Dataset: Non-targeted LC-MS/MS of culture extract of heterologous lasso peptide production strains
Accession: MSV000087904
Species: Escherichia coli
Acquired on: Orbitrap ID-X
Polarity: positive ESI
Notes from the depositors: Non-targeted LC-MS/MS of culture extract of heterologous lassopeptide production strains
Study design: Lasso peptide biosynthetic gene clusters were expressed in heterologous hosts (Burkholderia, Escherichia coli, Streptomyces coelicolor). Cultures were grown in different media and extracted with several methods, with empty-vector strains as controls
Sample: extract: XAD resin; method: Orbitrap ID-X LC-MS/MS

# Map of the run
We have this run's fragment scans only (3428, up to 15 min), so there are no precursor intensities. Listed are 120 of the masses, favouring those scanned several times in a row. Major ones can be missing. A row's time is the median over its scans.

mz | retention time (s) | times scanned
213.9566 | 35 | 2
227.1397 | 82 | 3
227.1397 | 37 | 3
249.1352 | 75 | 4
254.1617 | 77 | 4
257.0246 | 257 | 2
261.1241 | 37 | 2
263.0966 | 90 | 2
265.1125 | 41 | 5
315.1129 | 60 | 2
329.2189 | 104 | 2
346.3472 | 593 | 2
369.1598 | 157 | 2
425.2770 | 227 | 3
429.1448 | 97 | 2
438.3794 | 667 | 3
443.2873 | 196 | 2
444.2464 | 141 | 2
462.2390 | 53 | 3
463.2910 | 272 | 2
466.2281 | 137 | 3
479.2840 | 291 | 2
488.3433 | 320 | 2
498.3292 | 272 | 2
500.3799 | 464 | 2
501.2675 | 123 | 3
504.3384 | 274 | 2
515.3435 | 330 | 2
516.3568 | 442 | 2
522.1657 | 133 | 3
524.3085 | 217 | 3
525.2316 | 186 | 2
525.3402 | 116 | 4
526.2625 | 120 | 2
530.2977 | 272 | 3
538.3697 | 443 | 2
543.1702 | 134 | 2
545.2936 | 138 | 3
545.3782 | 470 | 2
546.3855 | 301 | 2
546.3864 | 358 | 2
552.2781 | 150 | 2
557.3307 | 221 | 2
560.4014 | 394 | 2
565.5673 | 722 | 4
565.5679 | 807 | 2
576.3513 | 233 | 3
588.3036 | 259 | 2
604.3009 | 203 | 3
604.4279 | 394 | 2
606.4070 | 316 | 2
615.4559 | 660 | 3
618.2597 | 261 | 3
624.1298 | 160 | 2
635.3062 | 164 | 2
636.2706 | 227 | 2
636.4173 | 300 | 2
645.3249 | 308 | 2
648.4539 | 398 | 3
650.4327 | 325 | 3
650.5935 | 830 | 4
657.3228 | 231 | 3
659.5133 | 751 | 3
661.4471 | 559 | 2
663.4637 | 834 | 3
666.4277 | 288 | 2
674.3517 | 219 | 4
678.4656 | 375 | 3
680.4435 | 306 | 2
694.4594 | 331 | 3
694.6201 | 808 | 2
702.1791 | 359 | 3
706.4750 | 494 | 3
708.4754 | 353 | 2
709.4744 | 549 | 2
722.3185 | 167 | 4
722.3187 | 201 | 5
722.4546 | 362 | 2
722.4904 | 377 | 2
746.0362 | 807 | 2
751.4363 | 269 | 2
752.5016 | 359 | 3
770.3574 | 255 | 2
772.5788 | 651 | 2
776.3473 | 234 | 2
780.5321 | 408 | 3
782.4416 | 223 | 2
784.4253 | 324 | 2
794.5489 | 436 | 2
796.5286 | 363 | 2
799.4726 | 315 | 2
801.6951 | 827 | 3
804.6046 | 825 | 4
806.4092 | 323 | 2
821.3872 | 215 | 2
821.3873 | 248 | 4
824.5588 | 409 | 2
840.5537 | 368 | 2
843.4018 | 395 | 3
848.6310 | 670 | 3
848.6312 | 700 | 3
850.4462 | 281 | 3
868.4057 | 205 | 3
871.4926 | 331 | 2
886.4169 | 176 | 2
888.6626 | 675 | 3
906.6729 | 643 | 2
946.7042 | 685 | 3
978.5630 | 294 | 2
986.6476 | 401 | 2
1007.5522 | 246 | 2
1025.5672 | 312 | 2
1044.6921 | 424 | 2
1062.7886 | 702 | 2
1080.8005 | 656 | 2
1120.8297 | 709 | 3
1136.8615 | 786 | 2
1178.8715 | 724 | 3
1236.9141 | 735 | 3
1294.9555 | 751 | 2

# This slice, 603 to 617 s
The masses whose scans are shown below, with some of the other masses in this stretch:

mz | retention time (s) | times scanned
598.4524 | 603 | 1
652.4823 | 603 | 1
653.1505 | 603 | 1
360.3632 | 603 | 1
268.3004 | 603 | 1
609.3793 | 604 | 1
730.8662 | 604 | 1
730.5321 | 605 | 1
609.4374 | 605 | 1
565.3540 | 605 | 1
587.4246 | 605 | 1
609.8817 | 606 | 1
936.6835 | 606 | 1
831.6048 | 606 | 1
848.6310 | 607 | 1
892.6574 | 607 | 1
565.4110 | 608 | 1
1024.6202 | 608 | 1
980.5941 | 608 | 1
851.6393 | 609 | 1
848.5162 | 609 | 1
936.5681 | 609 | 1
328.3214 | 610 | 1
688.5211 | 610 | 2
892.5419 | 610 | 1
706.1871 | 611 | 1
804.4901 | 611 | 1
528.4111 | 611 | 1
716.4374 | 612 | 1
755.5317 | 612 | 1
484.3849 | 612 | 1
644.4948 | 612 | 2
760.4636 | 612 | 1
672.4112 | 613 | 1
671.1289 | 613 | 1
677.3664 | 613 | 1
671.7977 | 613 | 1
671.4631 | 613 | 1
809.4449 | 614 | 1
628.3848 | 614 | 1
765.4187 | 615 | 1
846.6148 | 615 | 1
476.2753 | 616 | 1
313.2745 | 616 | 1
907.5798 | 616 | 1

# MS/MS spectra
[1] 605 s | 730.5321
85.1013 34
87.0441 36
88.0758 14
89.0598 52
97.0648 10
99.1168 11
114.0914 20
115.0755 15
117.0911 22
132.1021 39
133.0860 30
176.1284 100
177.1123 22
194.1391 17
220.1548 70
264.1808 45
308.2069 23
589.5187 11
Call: Best ion formula, uncertain: C36H76NO13+. Another ion of the same compound would help confirm this. Estimated probability 0.58.
Peak formulas, by exact mass: 85.1013: C6H13+; 87.0441: C4H7O2+; 88.0758: C4H10NO+; 89.0598: C4H9O2+; 97.0648: C6H9O+; 99.1168: C7H15+; 114.0914: C6H12NO+; 115.0755: C6H11O2+; 117.0911: C6H13O2+; 132.1021: C6H14NO2+; 176.1284: C8H18NO3+; 177.1123: C8H17O4+; 194.1391: C8H20NO4+; 220.1548: C10H22NO4+; 264.1808: C12H26NO5+; 308.2069: C14H30NO6+

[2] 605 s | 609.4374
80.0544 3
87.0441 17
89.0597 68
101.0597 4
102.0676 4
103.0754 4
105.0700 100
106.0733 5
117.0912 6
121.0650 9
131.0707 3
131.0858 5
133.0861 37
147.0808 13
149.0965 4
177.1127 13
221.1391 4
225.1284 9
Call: Best ion formula, uncertain: C35H61O8+. Estimated probability 0.55.
Peak formulas, by exact mass: 87.0441: C4H7O2+; 103.0754: C5H11O2+; 105.0700: C8H9+; 117.0912: C6H13O2+; 121.0650: C8H9O+; 131.0858: C10H11+; 147.0808: C10H11O+; 149.0965: C10H13O+; 225.1284: C16H17O+

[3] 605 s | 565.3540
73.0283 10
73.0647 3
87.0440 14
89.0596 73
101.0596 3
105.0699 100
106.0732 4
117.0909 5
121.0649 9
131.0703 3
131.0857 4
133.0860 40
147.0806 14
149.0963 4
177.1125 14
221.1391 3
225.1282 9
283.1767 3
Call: By mass alone: 121.0649 C8H9O+, 117.0909 C6H13O2+, 105.0699 C8H9+, 89.0596 C4H9O2+, 87.0440 C4H7O2+, 73.0283 C3H5O2+. Possible markers: 89.0596 (polyethylene glycol unit). No formula scored well. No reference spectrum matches.

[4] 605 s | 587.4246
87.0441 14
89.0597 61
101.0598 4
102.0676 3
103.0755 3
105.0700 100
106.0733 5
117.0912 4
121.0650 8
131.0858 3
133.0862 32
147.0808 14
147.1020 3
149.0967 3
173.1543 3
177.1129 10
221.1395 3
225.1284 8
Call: By mass alone: 121.0650 C8H9O+, 105.0700 C8H9+, 89.0597 C4H9O2+, 87.0441 C4H7O2+. Possible markers: 89.0597 (polyethylene glycol unit). No formula scored well. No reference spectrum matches.

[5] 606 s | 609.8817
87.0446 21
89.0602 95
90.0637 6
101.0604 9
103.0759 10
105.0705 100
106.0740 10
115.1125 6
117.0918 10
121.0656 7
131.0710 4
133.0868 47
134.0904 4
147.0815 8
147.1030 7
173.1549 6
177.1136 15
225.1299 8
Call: By mass alone: 105.0705 C8H9+, 103.0759 C5H11O2+, 101.0604 C5H9O2+, 89.0602 C4H9O2+, 87.0446 C4H7O2+. Possible markers: 89.0602 (polyethylene glycol unit). No formula scored well. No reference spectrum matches.

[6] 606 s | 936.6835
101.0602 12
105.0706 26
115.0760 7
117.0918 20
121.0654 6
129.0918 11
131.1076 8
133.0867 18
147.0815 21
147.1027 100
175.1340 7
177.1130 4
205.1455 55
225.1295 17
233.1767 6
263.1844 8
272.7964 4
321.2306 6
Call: Best ion formula, uncertain: C46H98NO17+. Estimated probability 0.71.
Peak formulas, by exact mass: 101.0602: C5H9O2+; 105.0706: C8H9+; 115.0760: C6H11O2+; 117.0918: C6H13O2+; 121.0654: C8H9O+; 129.0918: C7H13O2+; 131.1076: C7H15O2+; 147.0815: C10H11O+; 177.1130: C8H17O4+; 205.1455: C13H19NO+•; 263.1844: C13H27O5+

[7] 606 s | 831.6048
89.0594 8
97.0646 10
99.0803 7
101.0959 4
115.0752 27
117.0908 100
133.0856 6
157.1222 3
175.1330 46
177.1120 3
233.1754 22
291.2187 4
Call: [M+H]+ of C42H86O15, probably CC(O)COC(C)COC(C)COC(C)COC(C)COC(C)COC(C)COC(C)COC(C)COC(C)COC(C)COC(C)COC(C)COC(C)CO. Estimated probability 0.74. Likely class: Organooxygen compounds.
Peak formulas, by exact mass: 89.0594: C4H9O2+; 97.0646: C6H9O+; 99.0803: C6H11O+; 101.0959: C6H13O+; 115.0752: C6H11O2+; 117.0908: C6H13O2+; 175.1330: C9H19O3+; 233.1754: C12H25O4+
Possible structures for C42H86O15 [M+H]+ (probability): CC(O)COC(C)COC(C)COC(C)COC(C)COC(C)COC(C)COC(C)COC(C)COC(C)COC(C)COC(C)COC(C)COC(C)CO: 0.74; OCCCOCCCOCCCOCCCOCCCOCCCOCCCOCCCOCCCOCCCOCCCOCCCOCCCOCCCO: 0.03; other: 0.23

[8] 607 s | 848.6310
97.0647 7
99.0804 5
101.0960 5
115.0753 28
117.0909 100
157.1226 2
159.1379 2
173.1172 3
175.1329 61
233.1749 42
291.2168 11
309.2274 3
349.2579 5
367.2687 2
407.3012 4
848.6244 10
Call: Appears at about the same time as scan 7, and the two masses fit one molecule, C42H86O15, as [M+H]+ there and [M+NH4]+ here. Tentatively CC(O)COC(C)COC(C)COC(C)COC(C)COC(C)COC(C)COC(C)COC(C)COC(C)COC(C)COC(C)COC(C)COC(C)CO (C42H86O15, [M+NH4]+). Estimated probability 0.54. Likely class: Organooxygen compounds.
Peak formulas, by exact mass: 97.0647: C6H9O+; 99.0804: C6H11O+; 101.0960: C6H13O+; 115.0753: C6H11O2+; 117.0909: C6H13O2+; 175.1329: C9H19O3+; 233.1749: C12H25O4+; 291.2168: C15H31O5+; 349.2579: C18H37O6+; 848.6244: C42H90NO15+ precursor
Possible structures for C42H86O15 [M+NH4]+ (probability): CC(O)COC(C)COC(C)COC(C)COC(C)COC(C)COC(C)COC(C)COC(C)COC(C)COC(C)COC(C)COC(C)COC(C)CO: 0.54; other: 0.46

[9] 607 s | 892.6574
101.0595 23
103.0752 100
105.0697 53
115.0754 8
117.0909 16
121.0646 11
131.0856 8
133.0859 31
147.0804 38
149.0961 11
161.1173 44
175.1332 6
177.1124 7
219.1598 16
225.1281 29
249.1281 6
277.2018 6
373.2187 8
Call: C44H94NO16+; most likely C44H90O16 as [M+NH4]+. No structure assigned. Estimated probability 0.75. Likely class: Organooxygen compounds. A better scan would help confirm this.
Peak formulas, by exact mass: 101.0595: C5H9O2+; 103.0752: C5H11O2+; 105.0697: C8H9+; 115.0754: C6H11O2+; 117.0909: C6H13O2+; 121.0646: C8H9O+; 131.0856: C10H11+; 147.0804: C10H11O+; 149.0961: C10H13O+; 161.1173: C8H17O3+; 175.1332: C9H19O3+; 177.1124: C8H17O4+; 219.1598: C11H23O4+; 225.1281: C16H17O+; 249.1281: C18H17O+; 277.2018: C14H29O5+

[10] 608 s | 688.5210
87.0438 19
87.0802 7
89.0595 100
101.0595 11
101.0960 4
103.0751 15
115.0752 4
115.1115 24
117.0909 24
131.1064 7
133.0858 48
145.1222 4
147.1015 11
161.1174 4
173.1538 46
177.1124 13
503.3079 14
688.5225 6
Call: C34H74NO12+; most likely C34H70O12 as [M+NH4]+. No structure assigned. Estimated probability 0.87. Likely class: Organooxygen compounds.
Peak formulas, by exact mass: 87.0438: C4H7O2+; 87.0802: C5H11O+; 89.0595: C4H9O2+; 101.0595: C5H9O2+; 101.0960: C6H13O+; 103.0751: C5H11O2+; 115.0752: C6H11O2+; 115.1115: C7H15O+; 117.0909: C6H13O2+; 131.1064: C7H15O2+; 145.1222: C8H17O2+; 147.1015: C7H15O3+; 161.1174: C8H17O3+; 173.1538: C10H21O2+; 177.1124: C8H17O4+; 503.3079: C22H47O12+; 688.5225: C34H74NO12+ precursor
Possible structures for C34H70O12 [M+NH4]+ (probability): CCCCCCCCCCCCOCCOCCOCCOCCOCCOCCOCCOCCOCCOCCOCCO: 0.08; CCCCCCOCCOCCOCCOCCOCCOCCOCCOCCOCCOCCOCCOCCCCCC: 0.07; other: 0.85

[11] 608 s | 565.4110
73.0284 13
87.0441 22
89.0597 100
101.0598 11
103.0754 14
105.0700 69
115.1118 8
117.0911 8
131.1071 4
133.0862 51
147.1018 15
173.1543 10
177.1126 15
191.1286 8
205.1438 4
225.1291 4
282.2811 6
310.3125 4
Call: Formula candidates: C33H57O7+, score 0.86. If right, neutral C33H56O7, [M+H]+. Assuming C33H57O7+: fragment formulas: 205.1438 C10H21O4+, 191.1286 C9H19O4+, 173.1543 C10H21O2+, 147.1018 C7H15O3+, 117.0911 C6H13O2+, 115.1118 C7H15O+, 105.0700 C8H9+, 103.0754 C5H11O2+, 101.0598 C5H9O2+, 87.0441 C4H7O2+, 73.0284 C3H5O2+. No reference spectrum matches.

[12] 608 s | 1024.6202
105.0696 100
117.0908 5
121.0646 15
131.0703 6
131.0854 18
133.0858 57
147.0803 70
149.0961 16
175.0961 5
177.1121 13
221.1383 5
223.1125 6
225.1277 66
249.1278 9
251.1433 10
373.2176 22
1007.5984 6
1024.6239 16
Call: By mass alone: 149.0961 C10H13O+, 131.0854 C10H11+, 131.0703 C6H11O3+, 121.0646 C8H9O+, 105.0696 C8H9+. No formula scored well. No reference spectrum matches.

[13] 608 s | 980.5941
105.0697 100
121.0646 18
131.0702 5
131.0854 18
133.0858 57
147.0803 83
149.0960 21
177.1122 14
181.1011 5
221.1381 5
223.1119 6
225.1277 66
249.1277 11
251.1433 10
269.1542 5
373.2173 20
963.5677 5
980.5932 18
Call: By mass alone: 149.0960 C10H13O+, 131.0854 C10H11+, 131.0702 C6H11O3+, 121.0646 C8H9O+, 105.0697 C8H9+. No formula scored well. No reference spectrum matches.

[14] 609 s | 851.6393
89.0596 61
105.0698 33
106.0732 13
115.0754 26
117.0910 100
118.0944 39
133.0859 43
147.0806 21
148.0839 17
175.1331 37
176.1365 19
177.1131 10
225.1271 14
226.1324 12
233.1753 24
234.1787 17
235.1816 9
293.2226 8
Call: By mass alone: 117.0910 C6H13O2+, 115.0754 C6H11O2+, 105.0698 C8H9+, 89.0596 C4H9O2+. Possible markers: 89.0596 (polyethylene glycol unit). No formula scored well. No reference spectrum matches.

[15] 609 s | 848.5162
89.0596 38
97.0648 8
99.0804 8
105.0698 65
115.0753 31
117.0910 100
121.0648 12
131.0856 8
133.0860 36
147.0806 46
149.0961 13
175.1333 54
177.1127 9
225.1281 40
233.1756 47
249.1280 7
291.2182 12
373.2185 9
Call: Best ion formula, uncertain: C46H74NO13+. A better scan would help confirm this. Estimated probability 0.81.
Peak formulas, by exact mass: 97.0648: C6H9O+; 99.0804: C6H11O+; 105.0698: C8H9+; 115.0753: C6H11O2+; 117.0910: C6H13O2+; 121.0648: C8H9O+; 131.0856: C10H11+; 147.0806: C10H11O+; 149.0961: C10H13O+; 175.1333: C9H19O3+; 225.1281: C16H17O+; 233.1756: C12H25O4+; 249.1280: C18H17O+; 291.2182: C18H29NO2+•

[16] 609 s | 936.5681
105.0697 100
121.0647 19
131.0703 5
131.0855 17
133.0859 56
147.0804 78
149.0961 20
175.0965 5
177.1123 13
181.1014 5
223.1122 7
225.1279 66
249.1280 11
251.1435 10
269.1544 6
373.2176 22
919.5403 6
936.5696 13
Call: By mass alone: 149.0961 C10H13O+, 131.0855 C10H11+, 131.0703 C6H11O3+, 121.0647 C8H9O+, 105.0697 C8H9+. No formula scored well. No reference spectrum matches.

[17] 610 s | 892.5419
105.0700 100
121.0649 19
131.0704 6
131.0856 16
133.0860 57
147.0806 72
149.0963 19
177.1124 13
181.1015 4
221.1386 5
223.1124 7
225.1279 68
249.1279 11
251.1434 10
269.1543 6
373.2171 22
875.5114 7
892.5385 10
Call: Best ion formula, uncertain: C48H78NO14+. Estimated probability 0.59.
Peak formulas, by exact mass: 105.0700: C8H9+; 121.0649: C8H9O+; 131.0704: C6H11O3+; 131.0856: C10H11+; 147.0806: C10H11O+; 149.0963: C10H13O+; 181.1015: C14H13+; 223.1124: C16H15O+; 225.1279: C16H17O+; 249.1279: C18H17O+; 251.1434: C18H19O+; 269.1543: C18H21O2+; 373.2171: C26H29O2+; 892.5385: C48H78NO14+ precursor
Possible structures for C48H74O14 [M+NH4]+ (probability): CC(c1ccccc1)c1ccc(OCCOCCOCCOCCOCCOCCOCCOCCOCCOCCOCCOCCOCCO)c(C(C)c2ccccc2)c1: 0.23; other: 0.77

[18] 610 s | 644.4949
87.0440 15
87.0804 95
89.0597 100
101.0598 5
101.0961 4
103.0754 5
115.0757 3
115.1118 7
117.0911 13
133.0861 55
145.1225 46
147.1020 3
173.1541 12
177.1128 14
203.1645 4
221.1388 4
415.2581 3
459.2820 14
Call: C32H70NO11+; most likely C32H66O11 as [M+NH4]+. No structure assigned. Estimated probability 0.78. Likely class: Organooxygen compounds.
Peak formulas, by exact mass: 87.0440: C4H7O2+; 87.0804: C5H11O+; 89.0597: C4H9O2+; 101.0598: C5H9O2+; 101.0961: C6H13O+; 103.0754: C5H11O2+; 115.1118: C7H15O+; 117.0911: C6H13O2+; 145.1225: C8H17O2+; 173.1541: C10H21O2+; 177.1128: C8H17O4+; 221.1388: C10H21O5+; 459.2820: C20H43O11+
Possible structures for C32H66O11 [M+NH4]+ (probability): CCCCCCCCCCCCOCCOCCOCCOCCOCCOCCOCCOCCOCCOCCO: 0.15; CCCCCCCCOCCOCCOCCOCCOCCOCCOCCOCCOCCOCCOCCCC: 0.13; other: 0.72

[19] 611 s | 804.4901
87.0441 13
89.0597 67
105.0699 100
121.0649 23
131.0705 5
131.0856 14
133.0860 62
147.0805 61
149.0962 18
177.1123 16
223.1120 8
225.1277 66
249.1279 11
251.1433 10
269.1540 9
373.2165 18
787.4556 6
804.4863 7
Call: C44H70NO12+; most likely C44H66O12 as [M+NH4]+. No structure assigned. Estimated probability 0.86.
Peak formulas, by exact mass: 87.0441: C4H7O2+; 105.0699: C8H9+; 121.0649: C8H9O+; 131.0705: C6H11O3+; 131.0856: C10H11+; 147.0805: C10H11O+; 149.0962: C10H13O+; 223.1120: C16H15O+; 225.1277: C16H17O+; 249.1279: C18H17O+; 251.1433: C18H19O+; 269.1540: C18H21O2+; 373.2165: C26H29O2+; 804.4863: C44H70NO12+ precursor

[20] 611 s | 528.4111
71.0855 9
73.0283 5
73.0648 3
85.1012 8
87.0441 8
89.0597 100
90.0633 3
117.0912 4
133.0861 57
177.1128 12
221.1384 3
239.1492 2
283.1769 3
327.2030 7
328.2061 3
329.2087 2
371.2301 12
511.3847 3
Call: Tentatively CCCCCCCCCCOCCOCCOCCOCCOCCOCCOCCOCCO or a related isomer (C26H54O9, [M+NH4]+). Estimated probability 0.68. Likely class: Organooxygen compounds.
Peak formulas, by exact mass: 71.0855: C5H11+; 73.0283: C3H5O2+; 85.1012: C6H13+; 87.0441: C4H7O2+; 89.0597: C4H9O2+; 177.1128: C8H17O4+

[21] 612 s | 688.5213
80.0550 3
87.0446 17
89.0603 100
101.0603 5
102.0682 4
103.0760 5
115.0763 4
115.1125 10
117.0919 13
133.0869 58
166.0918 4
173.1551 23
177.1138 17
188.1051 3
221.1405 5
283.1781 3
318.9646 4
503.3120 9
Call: C34H74NO12+; most likely C34H70O12 as [M+NH4]+. No structure assigned. Estimated probability 0.77. Likely class: Organooxygen compounds. A better scan would help confirm this.
Peak formulas, by exact mass: 87.0446: C4H7O2+; 89.0603: C4H9O2+; 101.0603: C5H9O2+; 103.0760: C5H11O2+; 115.1125: C7H15O+; 117.0919: C6H13O2+

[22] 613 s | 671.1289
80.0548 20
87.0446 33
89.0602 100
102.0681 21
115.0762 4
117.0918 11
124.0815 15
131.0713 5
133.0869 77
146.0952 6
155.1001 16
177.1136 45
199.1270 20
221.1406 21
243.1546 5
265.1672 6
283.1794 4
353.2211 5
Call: By mass alone: 89.0602 C4H9O2+, 87.0446 C4H7O2+. Possible markers: 89.0602 (polyethylene glycol unit). No formula scored well. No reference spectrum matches.

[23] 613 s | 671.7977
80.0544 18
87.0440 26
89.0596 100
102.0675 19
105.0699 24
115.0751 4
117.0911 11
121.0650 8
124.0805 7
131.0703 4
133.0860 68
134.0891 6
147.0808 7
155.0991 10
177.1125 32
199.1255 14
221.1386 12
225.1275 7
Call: By mass alone: 121.0650 C8H9O+, 117.0911 C6H13O2+, 105.0699 C8H9+, 89.0596 C4H9O2+, 87.0440 C4H7O2+. Possible markers: 89.0596 (polyethylene glycol unit). No formula scored well. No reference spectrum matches.

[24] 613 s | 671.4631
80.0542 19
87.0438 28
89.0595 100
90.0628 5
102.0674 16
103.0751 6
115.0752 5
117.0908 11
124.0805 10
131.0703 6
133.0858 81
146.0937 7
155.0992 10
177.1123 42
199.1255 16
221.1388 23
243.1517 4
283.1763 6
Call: By mass alone: 131.0703 C6H11O3+, 117.0908 C6H13O2+, 89.0595 C4H9O2+, 87.0438 C4H7O2+. Possible markers: 89.0595 (polyethylene glycol unit). Formula candidates: C35H69NaO8P+, score 0.49. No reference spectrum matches.

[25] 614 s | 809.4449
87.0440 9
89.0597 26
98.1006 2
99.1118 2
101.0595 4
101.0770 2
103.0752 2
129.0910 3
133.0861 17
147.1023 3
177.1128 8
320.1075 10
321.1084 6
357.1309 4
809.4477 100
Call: Appears at about the same time as scan 19, and together they fit one molecule, C44H66O12, as [M+NH4]+ there and [M+Na]+ here. The ion is then C44H66NaO12+.
Peak formulas, by exact mass: 87.0440: C4H7O2+; 101.0595: C5H9O2+; 103.0752: C5H11O2+; 129.0910: C7H13O2+; 147.1023: C7H15O3+; 357.1309: C18H22NaO6+; 809.4477: C44H66NaO12+ precursor

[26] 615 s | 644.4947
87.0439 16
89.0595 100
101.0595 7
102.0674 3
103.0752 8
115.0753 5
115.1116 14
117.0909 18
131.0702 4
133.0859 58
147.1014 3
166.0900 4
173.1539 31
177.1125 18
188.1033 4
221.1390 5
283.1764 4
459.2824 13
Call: C32H70NO11+; most likely C32H66O11 as [M+NH4]+. No structure assigned. Estimated probability 0.86. Likely class: Organooxygen compounds.
Peak formulas, by exact mass: 87.0439: C4H7O2+; 89.0595: C4H9O2+; 101.0595: C5H9O2+; 103.0752: C5H11O2+; 115.0753: C6H11O2+; 115.1116: C7H15O+; 117.0909: C6H13O2+; 173.1539: C10H21O2+; 177.1125: C8H17O4+; 221.1390: C10H21O5+
Possible structures for C32H66O11 [M+NH4]+ (probability): CCCCCCCCCCCCOCCOCCOCCOCCOCCOCCOCCOCCOCCOCCO: 0.37; CC(C)CC(C)CC(CC(C)C)OCCOCCOCCOCCOCCOCCOCCOCCOCCOCCO: 0.06; CCCCCCCCCCC(C)OCCOCCOCCOCCOCCOCCOCCOCCOCCOCCO (in silico): 0.04; other: 0.53

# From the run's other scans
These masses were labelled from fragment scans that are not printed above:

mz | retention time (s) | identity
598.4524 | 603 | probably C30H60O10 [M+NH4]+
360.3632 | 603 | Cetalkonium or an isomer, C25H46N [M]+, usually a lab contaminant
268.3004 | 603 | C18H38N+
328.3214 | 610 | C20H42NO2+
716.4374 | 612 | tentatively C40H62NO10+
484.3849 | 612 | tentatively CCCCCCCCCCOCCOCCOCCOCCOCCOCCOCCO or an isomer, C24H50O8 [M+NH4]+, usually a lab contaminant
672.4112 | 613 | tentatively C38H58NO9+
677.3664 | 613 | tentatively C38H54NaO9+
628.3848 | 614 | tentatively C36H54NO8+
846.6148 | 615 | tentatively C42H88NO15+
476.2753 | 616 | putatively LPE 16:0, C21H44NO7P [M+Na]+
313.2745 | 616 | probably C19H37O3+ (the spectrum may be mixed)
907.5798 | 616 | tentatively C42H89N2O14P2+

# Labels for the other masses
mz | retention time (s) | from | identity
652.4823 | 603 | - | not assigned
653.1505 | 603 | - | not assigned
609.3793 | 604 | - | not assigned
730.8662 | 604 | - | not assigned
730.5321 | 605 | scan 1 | tentatively C36H76NO13+
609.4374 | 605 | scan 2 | tentatively C35H61O8+
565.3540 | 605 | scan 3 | not assigned
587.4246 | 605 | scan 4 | not assigned
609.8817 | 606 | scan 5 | not assigned
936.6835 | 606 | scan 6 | tentatively C46H98NO17+
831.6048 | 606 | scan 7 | likely CC(O)COC(C)COC(C)COC(C)COC(C)COC(C)COC(C)COC(C)COC(C)COC(C)COC(C)COC(C)COC(C)COC(C)CO, C42H86O15 [M+H]+, usually a lab contaminant
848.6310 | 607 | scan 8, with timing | probably [M+NH4]+ of the molecule that gives 831.6048 (C42H86O15), usually a lab contaminant
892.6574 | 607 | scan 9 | probably C44H90O16 [M+NH4]+
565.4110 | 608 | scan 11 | not assigned
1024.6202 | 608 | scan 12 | not assigned
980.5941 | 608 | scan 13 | not assigned
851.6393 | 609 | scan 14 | not assigned
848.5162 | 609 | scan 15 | tentatively C46H74NO13+
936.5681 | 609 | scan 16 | not assigned
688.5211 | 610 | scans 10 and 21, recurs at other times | probably C34H70O12 [M+NH4]+ (perhaps background, or a peak's tail)
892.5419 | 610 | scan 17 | tentatively C48H78NO14+
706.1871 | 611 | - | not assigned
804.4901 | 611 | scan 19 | probably C44H66O12 [M+NH4]+
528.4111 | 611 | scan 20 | tentatively CCCCCCCCCCOCCOCCOCCOCCOCCOCCOCCOCCO or an isomer, C26H54O9 [M+NH4]+, usually a lab contaminant
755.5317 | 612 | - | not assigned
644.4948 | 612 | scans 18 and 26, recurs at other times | probably C32H66O11 [M+NH4]+ (perhaps background, or a peak's tail)
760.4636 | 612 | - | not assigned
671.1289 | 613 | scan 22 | not assigned
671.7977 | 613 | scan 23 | not assigned
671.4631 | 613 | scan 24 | not assigned
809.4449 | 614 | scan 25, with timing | probably [M+Na]+ of the molecule that gives 804.4901 (C44H66O12)
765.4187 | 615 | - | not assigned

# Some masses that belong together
- At 606 s, 2 masses probably come from one molecule, likely CC(O)COC(C)COC(C)COC(C)COC(C)COC(C)COC(C)COC(C)COC(C)COC(C)COC(C)COC(C)COC(C)COC(C)CO (C42H86O15), usually a lab contaminant: 831.6048 [M+H]+ and 848.6310 [M+NH4]+.
- At 611 s, 2 masses probably come from one molecule, C44H66O12: 804.4901 [M+NH4]+ and 809.4449 [M+Na]+.